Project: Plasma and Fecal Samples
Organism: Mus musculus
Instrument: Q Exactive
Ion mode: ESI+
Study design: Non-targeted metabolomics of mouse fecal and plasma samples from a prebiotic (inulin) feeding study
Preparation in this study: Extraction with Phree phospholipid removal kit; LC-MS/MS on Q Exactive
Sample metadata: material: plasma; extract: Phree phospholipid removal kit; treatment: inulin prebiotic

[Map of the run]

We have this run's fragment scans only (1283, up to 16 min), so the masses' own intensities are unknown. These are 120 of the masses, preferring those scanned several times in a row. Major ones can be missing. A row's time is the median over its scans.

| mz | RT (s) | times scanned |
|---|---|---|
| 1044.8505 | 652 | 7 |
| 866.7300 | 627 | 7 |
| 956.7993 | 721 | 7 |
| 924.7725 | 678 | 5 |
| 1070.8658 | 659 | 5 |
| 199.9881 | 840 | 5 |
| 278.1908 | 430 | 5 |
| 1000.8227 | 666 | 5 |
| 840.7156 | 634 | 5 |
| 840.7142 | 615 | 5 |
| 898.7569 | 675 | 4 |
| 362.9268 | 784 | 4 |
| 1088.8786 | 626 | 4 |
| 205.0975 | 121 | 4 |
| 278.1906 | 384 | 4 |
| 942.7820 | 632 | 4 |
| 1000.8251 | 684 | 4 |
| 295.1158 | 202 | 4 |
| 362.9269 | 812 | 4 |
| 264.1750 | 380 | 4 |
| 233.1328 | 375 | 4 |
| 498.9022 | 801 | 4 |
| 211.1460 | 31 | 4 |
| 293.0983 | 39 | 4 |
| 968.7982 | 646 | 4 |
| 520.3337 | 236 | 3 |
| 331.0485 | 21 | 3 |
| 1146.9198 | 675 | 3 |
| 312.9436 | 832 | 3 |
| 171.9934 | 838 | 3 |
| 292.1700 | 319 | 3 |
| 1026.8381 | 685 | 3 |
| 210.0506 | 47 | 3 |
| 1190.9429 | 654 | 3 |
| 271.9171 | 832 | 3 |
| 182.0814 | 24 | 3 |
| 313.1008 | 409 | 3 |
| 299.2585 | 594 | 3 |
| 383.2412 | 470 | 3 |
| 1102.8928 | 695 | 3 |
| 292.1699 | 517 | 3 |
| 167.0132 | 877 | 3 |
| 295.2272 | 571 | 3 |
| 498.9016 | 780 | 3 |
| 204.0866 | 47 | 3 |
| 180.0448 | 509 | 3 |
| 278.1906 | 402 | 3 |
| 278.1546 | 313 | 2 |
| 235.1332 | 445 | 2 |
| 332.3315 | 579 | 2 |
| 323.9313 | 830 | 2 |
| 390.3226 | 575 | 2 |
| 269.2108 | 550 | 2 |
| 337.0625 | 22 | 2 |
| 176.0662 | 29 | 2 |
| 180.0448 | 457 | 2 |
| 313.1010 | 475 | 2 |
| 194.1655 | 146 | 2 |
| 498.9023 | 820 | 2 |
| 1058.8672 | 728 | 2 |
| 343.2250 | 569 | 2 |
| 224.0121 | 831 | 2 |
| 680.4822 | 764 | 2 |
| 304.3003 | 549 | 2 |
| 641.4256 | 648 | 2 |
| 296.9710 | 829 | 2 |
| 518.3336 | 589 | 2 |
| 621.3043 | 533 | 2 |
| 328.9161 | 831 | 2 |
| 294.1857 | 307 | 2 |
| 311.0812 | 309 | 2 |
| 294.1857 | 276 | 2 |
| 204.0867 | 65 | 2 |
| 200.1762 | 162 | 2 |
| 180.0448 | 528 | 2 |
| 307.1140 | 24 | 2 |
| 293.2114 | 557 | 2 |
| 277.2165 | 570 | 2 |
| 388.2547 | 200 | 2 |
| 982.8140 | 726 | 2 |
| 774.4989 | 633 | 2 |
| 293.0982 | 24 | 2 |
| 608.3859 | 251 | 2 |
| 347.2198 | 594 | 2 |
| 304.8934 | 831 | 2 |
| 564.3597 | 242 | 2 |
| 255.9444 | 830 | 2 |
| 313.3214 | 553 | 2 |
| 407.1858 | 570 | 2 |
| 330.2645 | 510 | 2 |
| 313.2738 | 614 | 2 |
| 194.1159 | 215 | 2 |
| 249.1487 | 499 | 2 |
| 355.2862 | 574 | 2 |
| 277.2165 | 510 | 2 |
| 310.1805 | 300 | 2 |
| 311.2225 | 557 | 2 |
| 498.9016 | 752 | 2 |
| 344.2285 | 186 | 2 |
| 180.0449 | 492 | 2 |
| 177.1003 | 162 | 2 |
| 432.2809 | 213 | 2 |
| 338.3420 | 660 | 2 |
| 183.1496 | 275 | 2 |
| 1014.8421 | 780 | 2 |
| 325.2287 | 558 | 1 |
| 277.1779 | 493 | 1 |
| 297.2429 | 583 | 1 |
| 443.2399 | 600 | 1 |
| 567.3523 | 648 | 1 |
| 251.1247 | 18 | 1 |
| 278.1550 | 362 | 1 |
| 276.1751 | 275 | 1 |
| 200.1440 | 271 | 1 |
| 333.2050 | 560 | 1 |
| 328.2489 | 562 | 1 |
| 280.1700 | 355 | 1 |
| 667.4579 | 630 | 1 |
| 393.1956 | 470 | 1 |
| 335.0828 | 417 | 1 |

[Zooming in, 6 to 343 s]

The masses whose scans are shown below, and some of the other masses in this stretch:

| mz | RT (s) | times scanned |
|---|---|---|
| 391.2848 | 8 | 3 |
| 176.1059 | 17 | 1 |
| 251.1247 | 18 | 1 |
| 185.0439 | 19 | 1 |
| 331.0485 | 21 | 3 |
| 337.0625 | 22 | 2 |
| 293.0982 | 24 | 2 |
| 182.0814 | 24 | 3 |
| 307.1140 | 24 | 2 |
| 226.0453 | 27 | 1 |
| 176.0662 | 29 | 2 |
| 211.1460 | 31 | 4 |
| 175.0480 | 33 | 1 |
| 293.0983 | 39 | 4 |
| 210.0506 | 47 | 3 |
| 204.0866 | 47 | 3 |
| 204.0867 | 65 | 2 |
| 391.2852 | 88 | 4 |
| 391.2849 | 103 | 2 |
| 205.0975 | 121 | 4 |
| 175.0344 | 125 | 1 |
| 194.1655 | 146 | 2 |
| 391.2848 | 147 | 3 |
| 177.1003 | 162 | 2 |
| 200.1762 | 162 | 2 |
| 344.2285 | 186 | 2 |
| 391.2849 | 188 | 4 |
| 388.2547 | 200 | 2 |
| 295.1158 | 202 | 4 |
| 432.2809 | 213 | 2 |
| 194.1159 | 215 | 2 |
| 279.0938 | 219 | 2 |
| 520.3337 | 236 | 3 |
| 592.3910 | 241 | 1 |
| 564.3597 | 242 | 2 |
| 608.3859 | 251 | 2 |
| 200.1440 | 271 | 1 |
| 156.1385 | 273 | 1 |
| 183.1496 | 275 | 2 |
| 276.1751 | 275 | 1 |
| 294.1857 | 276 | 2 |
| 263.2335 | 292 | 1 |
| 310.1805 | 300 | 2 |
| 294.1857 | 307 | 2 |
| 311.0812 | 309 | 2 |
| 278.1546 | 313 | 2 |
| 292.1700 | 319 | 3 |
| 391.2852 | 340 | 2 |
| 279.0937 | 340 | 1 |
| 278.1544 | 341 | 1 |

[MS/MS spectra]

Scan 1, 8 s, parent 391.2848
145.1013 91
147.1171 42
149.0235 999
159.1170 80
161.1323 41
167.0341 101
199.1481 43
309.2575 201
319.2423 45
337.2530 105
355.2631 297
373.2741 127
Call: Likely 12-Ketolithocholic acid, CC(CCC(=O)O)C1CCC2C3CCC4CC(O)CCC4(C)C3CC(=O)C12C or a close isomer (C24H38O4, [M+H]+). Estimated probability 0.77. Class: Steroids and steroid derivatives.
Structure candidates for C24H38O4 [M+H]+, most likely first: 12-Ketolithocholic acid, CC(CCC(=O)O)C1CCC2C3CCC4CC(O)CCC4(C)C3CC(=O)C12C (0.20); 3beta-Hydroxy-11-oxo-5beta-cholan-24-oic Acid, CC(CCC(=O)O)C1CCC2C3CCC4CC(O)CCC4(C)C3C(=O)CC12C (0.12); 3alpha,7beta-Dihydroxy-5beta-chol-22-en-24-oic Acid, CC(C=CC(=O)O)C1CCC2C3C(O)CC4CC(O)CCC4(C)C3CCC12C (0.06); 7beta-Hydroxy-12-oxo-5beta-cholan-24-oic Acid, CC(CCC(=O)O)C1CCC2C3C(O)CC4CCCCC4(C)C3CC(=O)C12C (0.05); not listed (0.57)
Peak formulas, by exact mass: m/z 373.2741 C24H37O3+ loss of H2O; m/z 355.2631 C24H35O2+ loss of 2 H2O; m/z 337.2530 C24H33O+ loss of 3 H2O; m/z 319.2423 C24H31+; m/z 309.2575 C23H33+; m/z 199.1481 C15H19+; m/z 167.0341 C8H7O4+; m/z 161.1323 C12H17+; m/z 159.1170 C12H15+; m/z 149.0235 C8H5O3+; m/z 147.1171 C11H15+; m/z 145.1013 C11H13+

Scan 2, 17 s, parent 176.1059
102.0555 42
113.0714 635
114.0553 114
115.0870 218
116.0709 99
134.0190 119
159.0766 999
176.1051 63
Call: Unknown.

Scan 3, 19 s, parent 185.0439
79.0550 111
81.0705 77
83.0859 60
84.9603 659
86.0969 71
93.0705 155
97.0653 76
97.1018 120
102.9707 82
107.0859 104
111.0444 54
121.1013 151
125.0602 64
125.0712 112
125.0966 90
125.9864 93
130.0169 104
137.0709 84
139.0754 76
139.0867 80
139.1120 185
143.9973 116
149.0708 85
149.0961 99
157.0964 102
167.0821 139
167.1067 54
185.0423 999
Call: Small ions: 125.0602 C7H9O2+, 111.0444 C6H7O2+, 97.0653 C6H9O+, 81.0705 C6H9+, 79.0550 C6H7+.

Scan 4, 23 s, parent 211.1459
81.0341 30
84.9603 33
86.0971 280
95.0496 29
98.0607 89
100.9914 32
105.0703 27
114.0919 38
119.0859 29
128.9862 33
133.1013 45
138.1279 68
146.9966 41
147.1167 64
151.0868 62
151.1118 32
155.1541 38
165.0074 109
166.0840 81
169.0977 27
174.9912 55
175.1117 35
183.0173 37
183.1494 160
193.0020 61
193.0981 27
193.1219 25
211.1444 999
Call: C11H19N2O2+; most likely C11H18N2O2 as [M+H]+. No structure assigned. Estimated probability 0.79.
Peak formulas, by exact mass: m/z 211.1444 C11H19N2O2+ (precursor); m/z 183.1494 C10H19N2O+ loss of CO; m/z 169.0977 C8H13N2O2+ loss of C3H6; m/z 155.1541 C9H19N2+ loss of C2O2; m/z 151.1118 C10H15O+ loss of CH4N2O; m/z 151.0868 C8H11N2O+ loss of C3H8O; m/z 138.1279 C9H16N+ loss of C2H3NO2; m/z 133.1013 C10H13+ loss of CH6N2O2; m/z 119.0859 C9H11+ loss of C2H8N2O2; m/z 114.0919 C6H12NO+ loss of C5H7NO; m/z 105.0703 C8H9+; m/z 98.0607 C5H8NO+; m/z 95.0496 C6H7O+; m/z 86.0971 C5H12N+; m/z 81.0341 C5H5O+

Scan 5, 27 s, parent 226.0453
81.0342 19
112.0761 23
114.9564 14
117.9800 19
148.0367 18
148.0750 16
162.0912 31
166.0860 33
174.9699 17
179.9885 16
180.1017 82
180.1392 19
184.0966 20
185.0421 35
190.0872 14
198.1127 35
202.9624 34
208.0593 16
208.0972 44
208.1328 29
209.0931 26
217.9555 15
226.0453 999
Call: No annotation.

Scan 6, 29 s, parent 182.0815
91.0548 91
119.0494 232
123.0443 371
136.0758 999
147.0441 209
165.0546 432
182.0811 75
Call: C9H11NO3, seen as [M+H]+. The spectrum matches Tyrosine, O=C(O)C(N)Cc1ccc(O)cc1 (MSI level 2). Isomers are not excluded.
Peak formulas, by exact mass: m/z 182.0811 C9H12NO3+ (precursor); m/z 165.0546 C9H9O3+ loss of NH3; m/z 147.0441 C9H7O2+ loss of H2O + NH3; m/z 136.0758 C8H10NO+ loss of CH2O2; m/z 123.0443 C7H7O2+ loss of C2H5NO; m/z 119.0494 C8H7O+ loss of CH5NO2; m/z 91.0548 C7H7+ loss of C2H5NO3

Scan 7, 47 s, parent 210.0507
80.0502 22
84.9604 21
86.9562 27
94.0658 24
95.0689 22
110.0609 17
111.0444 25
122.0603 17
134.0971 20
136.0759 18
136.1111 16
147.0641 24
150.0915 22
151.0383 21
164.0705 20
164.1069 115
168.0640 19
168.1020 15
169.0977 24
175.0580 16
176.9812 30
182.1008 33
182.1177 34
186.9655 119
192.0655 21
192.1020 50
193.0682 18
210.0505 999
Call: Small ions: 111.0444 C6H7O2+, 110.0609 C6H8NO+, 80.0502 C5H6N+.

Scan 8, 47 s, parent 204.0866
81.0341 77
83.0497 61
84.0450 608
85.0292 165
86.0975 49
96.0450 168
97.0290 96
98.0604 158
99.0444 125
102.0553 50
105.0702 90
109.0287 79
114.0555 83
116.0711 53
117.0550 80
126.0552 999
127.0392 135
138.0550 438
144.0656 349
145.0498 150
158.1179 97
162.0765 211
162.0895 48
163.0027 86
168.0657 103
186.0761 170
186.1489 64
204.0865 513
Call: Tentatively N-acetylglucosamine, CC(=O)NC1C(O)OC(CO)C(O)C1O or a related isomer (C8H15NO6, [M+H-H2O]+). A better scan would help confirm this. Estimated probability 0.57.
Peak formulas, by exact mass: m/z 204.0865 C8H14NO5+ (precursor); m/z 186.0761 C8H12NO4+ loss of H2O; m/z 168.0657 C8H10NO3+ loss of 2 H2O; m/z 162.0765 C6H12NO4+ loss of C2H2O; m/z 145.0498 C6H9O4+ loss of C2H5NO; m/z 144.0656 C6H10NO3+ loss of C2H4O2; m/z 138.0550 C7H8NO2+; m/z 127.0392 C6H7O3+ loss of C2H7NO2; m/z 126.0552 C6H8NO2+ loss of C2H6O3; m/z 117.0550 C5H9O3+ loss of C3H5NO2; m/z 116.0711 C5H10NO2+ loss of C3H4O3; m/z 114.0555 C5H8NO2+ loss of C3H6O3; m/z 109.0287 C6H5O2+; m/z 102.0553 C4H8NO2+; m/z 99.0444 C5H7O2+; m/z 98.0604 C5H8NO+; m/z 97.0290 C5H5O2+; m/z 96.0450 C5H6NO+; m/z 86.0975 C5H12N+; m/z 85.0292 C4H5O2+; m/z 84.0450 C4H6NO+; m/z 83.0497 C5H7O+; m/z 81.0341 C5H5O+

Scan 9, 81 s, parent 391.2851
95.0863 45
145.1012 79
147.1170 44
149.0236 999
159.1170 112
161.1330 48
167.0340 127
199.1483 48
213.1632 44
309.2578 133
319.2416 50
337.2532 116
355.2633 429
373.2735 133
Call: Likely 12-Ketolithocholic acid, CC(CCC(=O)O)C1CCC2C3CCC4CC(O)CCC4(C)C3CC(=O)C12C or a close isomer (C24H38O4, [M+H]+). Estimated probability 0.77. Class: Steroids and steroid derivatives.
Structure candidates for C24H38O4 [M+H]+, most likely first: 12-Ketolithocholic acid, CC(CCC(=O)O)C1CCC2C3CCC4CC(O)CCC4(C)C3CC(=O)C12C (0.20); 3beta-Hydroxy-11-oxo-5beta-cholan-24-oic Acid, CC(CCC(=O)O)C1CCC2C3CCC4CC(O)CCC4(C)C3C(=O)CC12C (0.12); 3alpha,7beta-Dihydroxy-5beta-chol-22-en-24-oic Acid, CC(C=CC(=O)O)C1CCC2C3C(O)CC4CC(O)CCC4(C)C3CCC12C (0.06); 7beta-Hydroxy-12-oxo-5beta-cholan-24-oic Acid, CC(CCC(=O)O)C1CCC2C3C(O)CC4CCCCC4(C)C3CC(=O)C12C (0.05); not listed (0.57)
Peak formulas, by exact mass: m/z 373.2735 C24H37O3+ loss of H2O; m/z 355.2633 C24H35O2+ loss of 2 H2O; m/z 337.2532 C24H33O+ loss of 3 H2O; m/z 319.2416 C24H31+; m/z 309.2578 C23H33+; m/z 199.1483 C15H19+; m/z 167.0340 C8H7O4+; m/z 161.1330 C12H17+; m/z 159.1170 C12H15+; m/z 149.0236 C8H5O3+; m/z 147.1170 C11H15+; m/z 145.1012 C11H13+; m/z 95.0863 C7H11+

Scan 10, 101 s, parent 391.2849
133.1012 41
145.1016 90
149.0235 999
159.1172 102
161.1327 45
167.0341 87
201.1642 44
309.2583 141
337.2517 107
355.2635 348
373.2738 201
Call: Likely 12-Ketolithocholic acid, CC(CCC(=O)O)C1CCC2C3CCC4CC(O)CCC4(C)C3CC(=O)C12C or a close isomer (C24H38O4, [M+H]+). Estimated probability 0.77. Class: Steroids and steroid derivatives.
Structure candidates for C24H38O4 [M+H]+, most likely first: 12-Ketolithocholic acid, CC(CCC(=O)O)C1CCC2C3CCC4CC(O)CCC4(C)C3CC(=O)C12C (0.20); 3beta-Hydroxy-11-oxo-5beta-cholan-24-oic Acid, CC(CCC(=O)O)C1CCC2C3CCC4CC(O)CCC4(C)C3C(=O)CC12C (0.12); 3alpha,7beta-Dihydroxy-5beta-chol-22-en-24-oic Acid, CC(C=CC(=O)O)C1CCC2C3C(O)CC4CC(O)CCC4(C)C3CCC12C (0.06); 7beta-Hydroxy-12-oxo-5beta-cholan-24-oic Acid, CC(CCC(=O)O)C1CCC2C3C(O)CC4CCCCC4(C)C3CC(=O)C12C (0.05); not listed (0.57)
Peak formulas, by exact mass: m/z 373.2738 C24H37O3+ loss of H2O; m/z 355.2635 C24H35O2+ loss of 2 H2O; m/z 309.2583 C23H33+; m/z 201.1642 C15H21+; m/z 167.0341 C8H7O4+; m/z 161.1327 C12H17+; m/z 159.1172 C12H15+; m/z 149.0235 C8H5O3+; m/z 145.1016 C11H13+; m/z 133.1012 C10H13+

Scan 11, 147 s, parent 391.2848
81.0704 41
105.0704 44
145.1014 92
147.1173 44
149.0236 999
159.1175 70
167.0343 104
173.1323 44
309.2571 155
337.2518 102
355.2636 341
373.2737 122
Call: Likely 12-Ketolithocholic acid, CC(CCC(=O)O)C1CCC2C3CCC4CC(O)CCC4(C)C3CC(=O)C12C or a close isomer (C24H38O4, [M+H]+). Estimated probability 0.77. Class: Steroids and steroid derivatives.
Structure candidates for C24H38O4 [M+H]+, most likely first: 12-Ketolithocholic acid, CC(CCC(=O)O)C1CCC2C3CCC4CC(O)CCC4(C)C3CC(=O)C12C (0.20); 3beta-Hydroxy-11-oxo-5beta-cholan-24-oic Acid, CC(CCC(=O)O)C1CCC2C3CCC4CC(O)CCC4(C)C3C(=O)CC12C (0.12); 3alpha,7beta-Dihydroxy-5beta-chol-22-en-24-oic Acid, CC(C=CC(=O)O)C1CCC2C3C(O)CC4CC(O)CCC4(C)C3CCC12C (0.06); 7beta-Hydroxy-12-oxo-5beta-cholan-24-oic Acid, CC(CCC(=O)O)C1CCC2C3C(O)CC4CCCCC4(C)C3CC(=O)C12C (0.05); not listed (0.57)
Peak formulas, by exact mass: m/z 373.2737 C24H37O3+ loss of H2O; m/z 355.2636 C24H35O2+ loss of 2 H2O; m/z 173.1323 C13H17+; m/z 167.0343 C8H7O4+; m/z 159.1175 C12H15+; m/z 149.0236 C8H5O3+; m/z 147.1173 C11H15+; m/z 145.1014 C11H13+; m/z 105.0704 C8H9+; m/z 81.0704 C6H9+

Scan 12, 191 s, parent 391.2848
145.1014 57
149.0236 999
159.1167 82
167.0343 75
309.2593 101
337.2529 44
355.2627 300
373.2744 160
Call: Likely 12-Ketolithocholic acid, CC(CCC(=O)O)C1CCC2C3CCC4CC(O)CCC4(C)C3CC(=O)C12C or a close isomer (C24H38O4, [M+H]+). Estimated probability 0.77. Class: Steroids and steroid derivatives.
Structure candidates for C24H38O4 [M+H]+, most likely first: 12-Ketolithocholic acid, CC(CCC(=O)O)C1CCC2C3CCC4CC(O)CCC4(C)C3CC(=O)C12C (0.20); 3beta-Hydroxy-11-oxo-5beta-cholan-24-oic Acid, CC(CCC(=O)O)C1CCC2C3CCC4CC(O)CCC4(C)C3C(=O)CC12C (0.12); 3alpha,7beta-Dihydroxy-5beta-chol-22-en-24-oic Acid, CC(C=CC(=O)O)C1CCC2C3C(O)CC4CC(O)CCC4(C)C3CCC12C (0.06); 7beta-Hydroxy-12-oxo-5beta-cholan-24-oic Acid, CC(CCC(=O)O)C1CCC2C3C(O)CC4CCCCC4(C)C3CC(=O)C12C (0.05); not listed (0.57)
Peak formulas, by exact mass: m/z 373.2744 C24H37O3+ loss of H2O; m/z 355.2627 C24H35O2+ loss of 2 H2O; m/z 337.2529 C24H33O+ loss of 3 H2O; m/z 309.2593 C23H33+; m/z 167.0343 C8H7O4+; m/z 159.1167 C12H15+; m/z 149.0236 C8H5O3+; m/z 145.1014 C11H13+

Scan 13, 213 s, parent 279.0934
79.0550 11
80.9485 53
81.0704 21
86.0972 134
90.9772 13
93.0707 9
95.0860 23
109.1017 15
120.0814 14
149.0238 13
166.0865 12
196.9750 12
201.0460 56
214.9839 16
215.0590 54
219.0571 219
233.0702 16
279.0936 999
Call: Precursor loses C6H6 to 201.0460. Small ions: 120.0814 C8H10N+, 86.0972 C5H12N+. Often a marker: 86.0972 (leucine or isoleucine immonium); isomers are possible.

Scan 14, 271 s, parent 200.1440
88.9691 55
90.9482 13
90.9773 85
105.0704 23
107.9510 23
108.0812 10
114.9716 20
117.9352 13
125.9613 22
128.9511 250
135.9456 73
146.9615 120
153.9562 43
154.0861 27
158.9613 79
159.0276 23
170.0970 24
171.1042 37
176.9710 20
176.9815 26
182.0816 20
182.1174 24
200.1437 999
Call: Reads as inorganic or metal-containing ion. Estimated probability 0.80.

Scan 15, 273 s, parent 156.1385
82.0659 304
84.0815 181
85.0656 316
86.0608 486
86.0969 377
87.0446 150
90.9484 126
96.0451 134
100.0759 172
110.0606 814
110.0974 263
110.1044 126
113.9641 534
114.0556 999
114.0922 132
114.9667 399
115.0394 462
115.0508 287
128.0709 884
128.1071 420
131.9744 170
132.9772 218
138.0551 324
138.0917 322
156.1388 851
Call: C9H18NO+; most likely C9H17NO as [M+H]+. No structure assigned.

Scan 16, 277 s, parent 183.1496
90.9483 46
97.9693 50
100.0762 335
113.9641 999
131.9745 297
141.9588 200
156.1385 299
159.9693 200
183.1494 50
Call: The ion is C10H19N2O+. A better scan would help confirm this. Much of the strong signal is not assigned to this ion.

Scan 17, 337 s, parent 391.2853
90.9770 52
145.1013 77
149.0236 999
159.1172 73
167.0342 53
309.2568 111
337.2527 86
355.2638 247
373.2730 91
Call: Likely 12-Ketolithocholic acid, CC(CCC(=O)O)C1CCC2C3CCC4CC(O)CCC4(C)C3CC(=O)C12C or a close isomer (C24H38O4, [M+H]+). Estimated probability 0.77. Class: Steroids and steroid derivatives.
Structure candidates for C24H38O4 [M+H]+, most likely first: 12-Ketolithocholic acid, CC(CCC(=O)O)C1CCC2C3CCC4CC(O)CCC4(C)C3CC(=O)C12C (0.20); 3beta-Hydroxy-11-oxo-5beta-cholan-24-oic Acid, CC(CCC(=O)O)C1CCC2C3CCC4CC(O)CCC4(C)C3C(=O)CC12C (0.12); 3alpha,7beta-Dihydroxy-5beta-chol-22-en-24-oic Acid, CC(C=CC(=O)O)C1CCC2C3C(O)CC4CC(O)CCC4(C)C3CCC12C (0.06); 7beta-Hydroxy-12-oxo-5beta-cholan-24-oic Acid, CC(CCC(=O)O)C1CCC2C3C(O)CC4CCCCC4(C)C3CC(=O)C12C (0.05); not listed (0.57)
Peak formulas, by exact mass: m/z 355.2638 C24H35O2+ loss of 2 H2O; m/z 337.2527 C24H33O+ loss of 3 H2O; m/z 167.0342 C8H7O4+; m/z 159.1172 C12H15+; m/z 149.0236 C8H5O3+; m/z 145.1013 C11H13+

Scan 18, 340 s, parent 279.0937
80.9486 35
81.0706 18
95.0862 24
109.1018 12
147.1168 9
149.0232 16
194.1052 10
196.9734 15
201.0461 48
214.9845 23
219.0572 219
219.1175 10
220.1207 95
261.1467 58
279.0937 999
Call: Ion formula probably C18H16OP+.

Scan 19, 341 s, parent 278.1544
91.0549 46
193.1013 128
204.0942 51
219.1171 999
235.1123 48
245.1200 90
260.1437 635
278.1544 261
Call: C19H20NO+; most likely C19H19NO as [M+H]+. No structure assigned. Estimated probability 0.82.
Peak formulas, by exact mass: m/z 278.1544 C19H20NO+ (precursor); m/z 260.1437 C19H18N+ loss of H2O; m/z 235.1123 C17H15O+ loss of C2H5N; m/z 219.1171 C17H15+ loss of C2H5NO; m/z 193.1013 C15H13+ loss of C4H7NO; m/z 91.0549 C7H7+

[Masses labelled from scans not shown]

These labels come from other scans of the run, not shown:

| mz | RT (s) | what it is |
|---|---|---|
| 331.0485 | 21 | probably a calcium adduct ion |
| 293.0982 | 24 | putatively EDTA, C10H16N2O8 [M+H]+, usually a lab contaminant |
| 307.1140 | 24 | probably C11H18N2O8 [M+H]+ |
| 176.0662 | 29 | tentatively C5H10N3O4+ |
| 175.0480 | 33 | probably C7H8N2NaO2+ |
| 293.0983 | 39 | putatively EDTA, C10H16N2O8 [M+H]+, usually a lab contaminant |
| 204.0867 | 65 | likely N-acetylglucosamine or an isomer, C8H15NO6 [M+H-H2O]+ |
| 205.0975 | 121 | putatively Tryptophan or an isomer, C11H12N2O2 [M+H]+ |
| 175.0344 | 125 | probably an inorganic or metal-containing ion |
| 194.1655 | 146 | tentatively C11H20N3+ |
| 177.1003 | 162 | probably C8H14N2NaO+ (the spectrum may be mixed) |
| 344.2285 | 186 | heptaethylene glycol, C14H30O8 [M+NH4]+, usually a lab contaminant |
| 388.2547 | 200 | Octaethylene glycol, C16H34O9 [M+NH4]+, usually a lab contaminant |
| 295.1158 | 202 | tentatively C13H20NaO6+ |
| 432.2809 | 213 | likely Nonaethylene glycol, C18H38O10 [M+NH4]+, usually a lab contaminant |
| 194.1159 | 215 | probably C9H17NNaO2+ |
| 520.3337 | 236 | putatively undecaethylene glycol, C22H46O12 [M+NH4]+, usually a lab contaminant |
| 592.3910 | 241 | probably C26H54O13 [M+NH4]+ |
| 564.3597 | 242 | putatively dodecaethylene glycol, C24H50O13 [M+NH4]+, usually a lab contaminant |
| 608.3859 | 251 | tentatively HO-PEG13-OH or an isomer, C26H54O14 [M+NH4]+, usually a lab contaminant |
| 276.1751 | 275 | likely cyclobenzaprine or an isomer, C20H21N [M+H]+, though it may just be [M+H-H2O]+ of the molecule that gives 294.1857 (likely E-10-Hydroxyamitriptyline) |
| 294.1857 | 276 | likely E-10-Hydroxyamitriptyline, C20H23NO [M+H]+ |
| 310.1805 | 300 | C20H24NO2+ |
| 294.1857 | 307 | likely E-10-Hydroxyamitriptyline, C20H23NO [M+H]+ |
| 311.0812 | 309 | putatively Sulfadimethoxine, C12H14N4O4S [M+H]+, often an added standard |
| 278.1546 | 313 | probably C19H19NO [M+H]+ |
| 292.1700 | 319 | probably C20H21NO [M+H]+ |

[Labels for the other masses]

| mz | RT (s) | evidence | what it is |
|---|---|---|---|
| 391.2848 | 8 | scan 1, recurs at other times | likely 12-Ketolithocholic acid or an isomer, C24H38O4 [M+H]+ (perhaps background, or a peak's tail) |
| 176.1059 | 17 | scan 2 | no label |
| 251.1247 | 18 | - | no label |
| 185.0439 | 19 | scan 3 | no label |
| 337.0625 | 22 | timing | probably [M+2Na-H]+ of the molecule that gives 293.0982 (putatively EDTA), usually a lab contaminant |
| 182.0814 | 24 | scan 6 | putatively Tyrosine, C9H11NO3 [M+H]+ |
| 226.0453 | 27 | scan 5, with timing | probably [M+2Na-H]+ of the molecule that gives 182.0814 (putatively Tyrosine) |
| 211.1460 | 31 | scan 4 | probably C11H18N2O2 [M+H]+ |
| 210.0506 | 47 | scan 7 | no label |
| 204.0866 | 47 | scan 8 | tentatively N-acetylglucosamine or an isomer, C8H15NO6 [M+H-H2O]+ |
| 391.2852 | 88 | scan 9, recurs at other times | likely 12-Ketolithocholic acid or an isomer, C24H38O4 [M+H]+ (perhaps background, or a peak's tail) |
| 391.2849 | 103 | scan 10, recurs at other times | likely 12-Ketolithocholic acid or an isomer, C24H38O4 [M+H]+ (perhaps background, or a peak's tail) |
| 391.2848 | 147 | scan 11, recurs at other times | likely 12-Ketolithocholic acid or an isomer, C24H38O4 [M+H]+ (perhaps background, or a peak's tail) |
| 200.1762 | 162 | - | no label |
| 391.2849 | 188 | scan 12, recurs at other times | likely 12-Ketolithocholic acid or an isomer, C24H38O4 [M+H]+ (perhaps background, or a peak's tail) |
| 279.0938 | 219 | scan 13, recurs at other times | no label (perhaps background, or a peak's tail) |
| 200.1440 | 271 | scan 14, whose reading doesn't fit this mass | no label |
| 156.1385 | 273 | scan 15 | probably C9H17NO [M+H]+ |
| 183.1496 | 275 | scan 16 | probably C10H19N2O+ (the spectrum may be mixed) |
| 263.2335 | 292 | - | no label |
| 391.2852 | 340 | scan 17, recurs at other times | likely 12-Ketolithocholic acid or an isomer, C24H38O4 [M+H]+ (perhaps background, or a peak's tail) |
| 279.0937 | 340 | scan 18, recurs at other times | tentatively C18H16OP+ (perhaps background, or a peak's tail) |
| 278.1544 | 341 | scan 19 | probably C19H19NO [M+H]+ |

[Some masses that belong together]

- At 24 s, 2 masses probably come from one molecule, putatively EDTA (C10H16N2O8), usually a lab contaminant: 293.0982 [M+H]+ and 337.0625 [M+2Na-H]+.
- At 24 s, 2 masses probably come from one molecule, putatively Tyrosine (C9H11NO3): 182.0814 [M+H]+ and 226.0453 [M+2Na-H]+.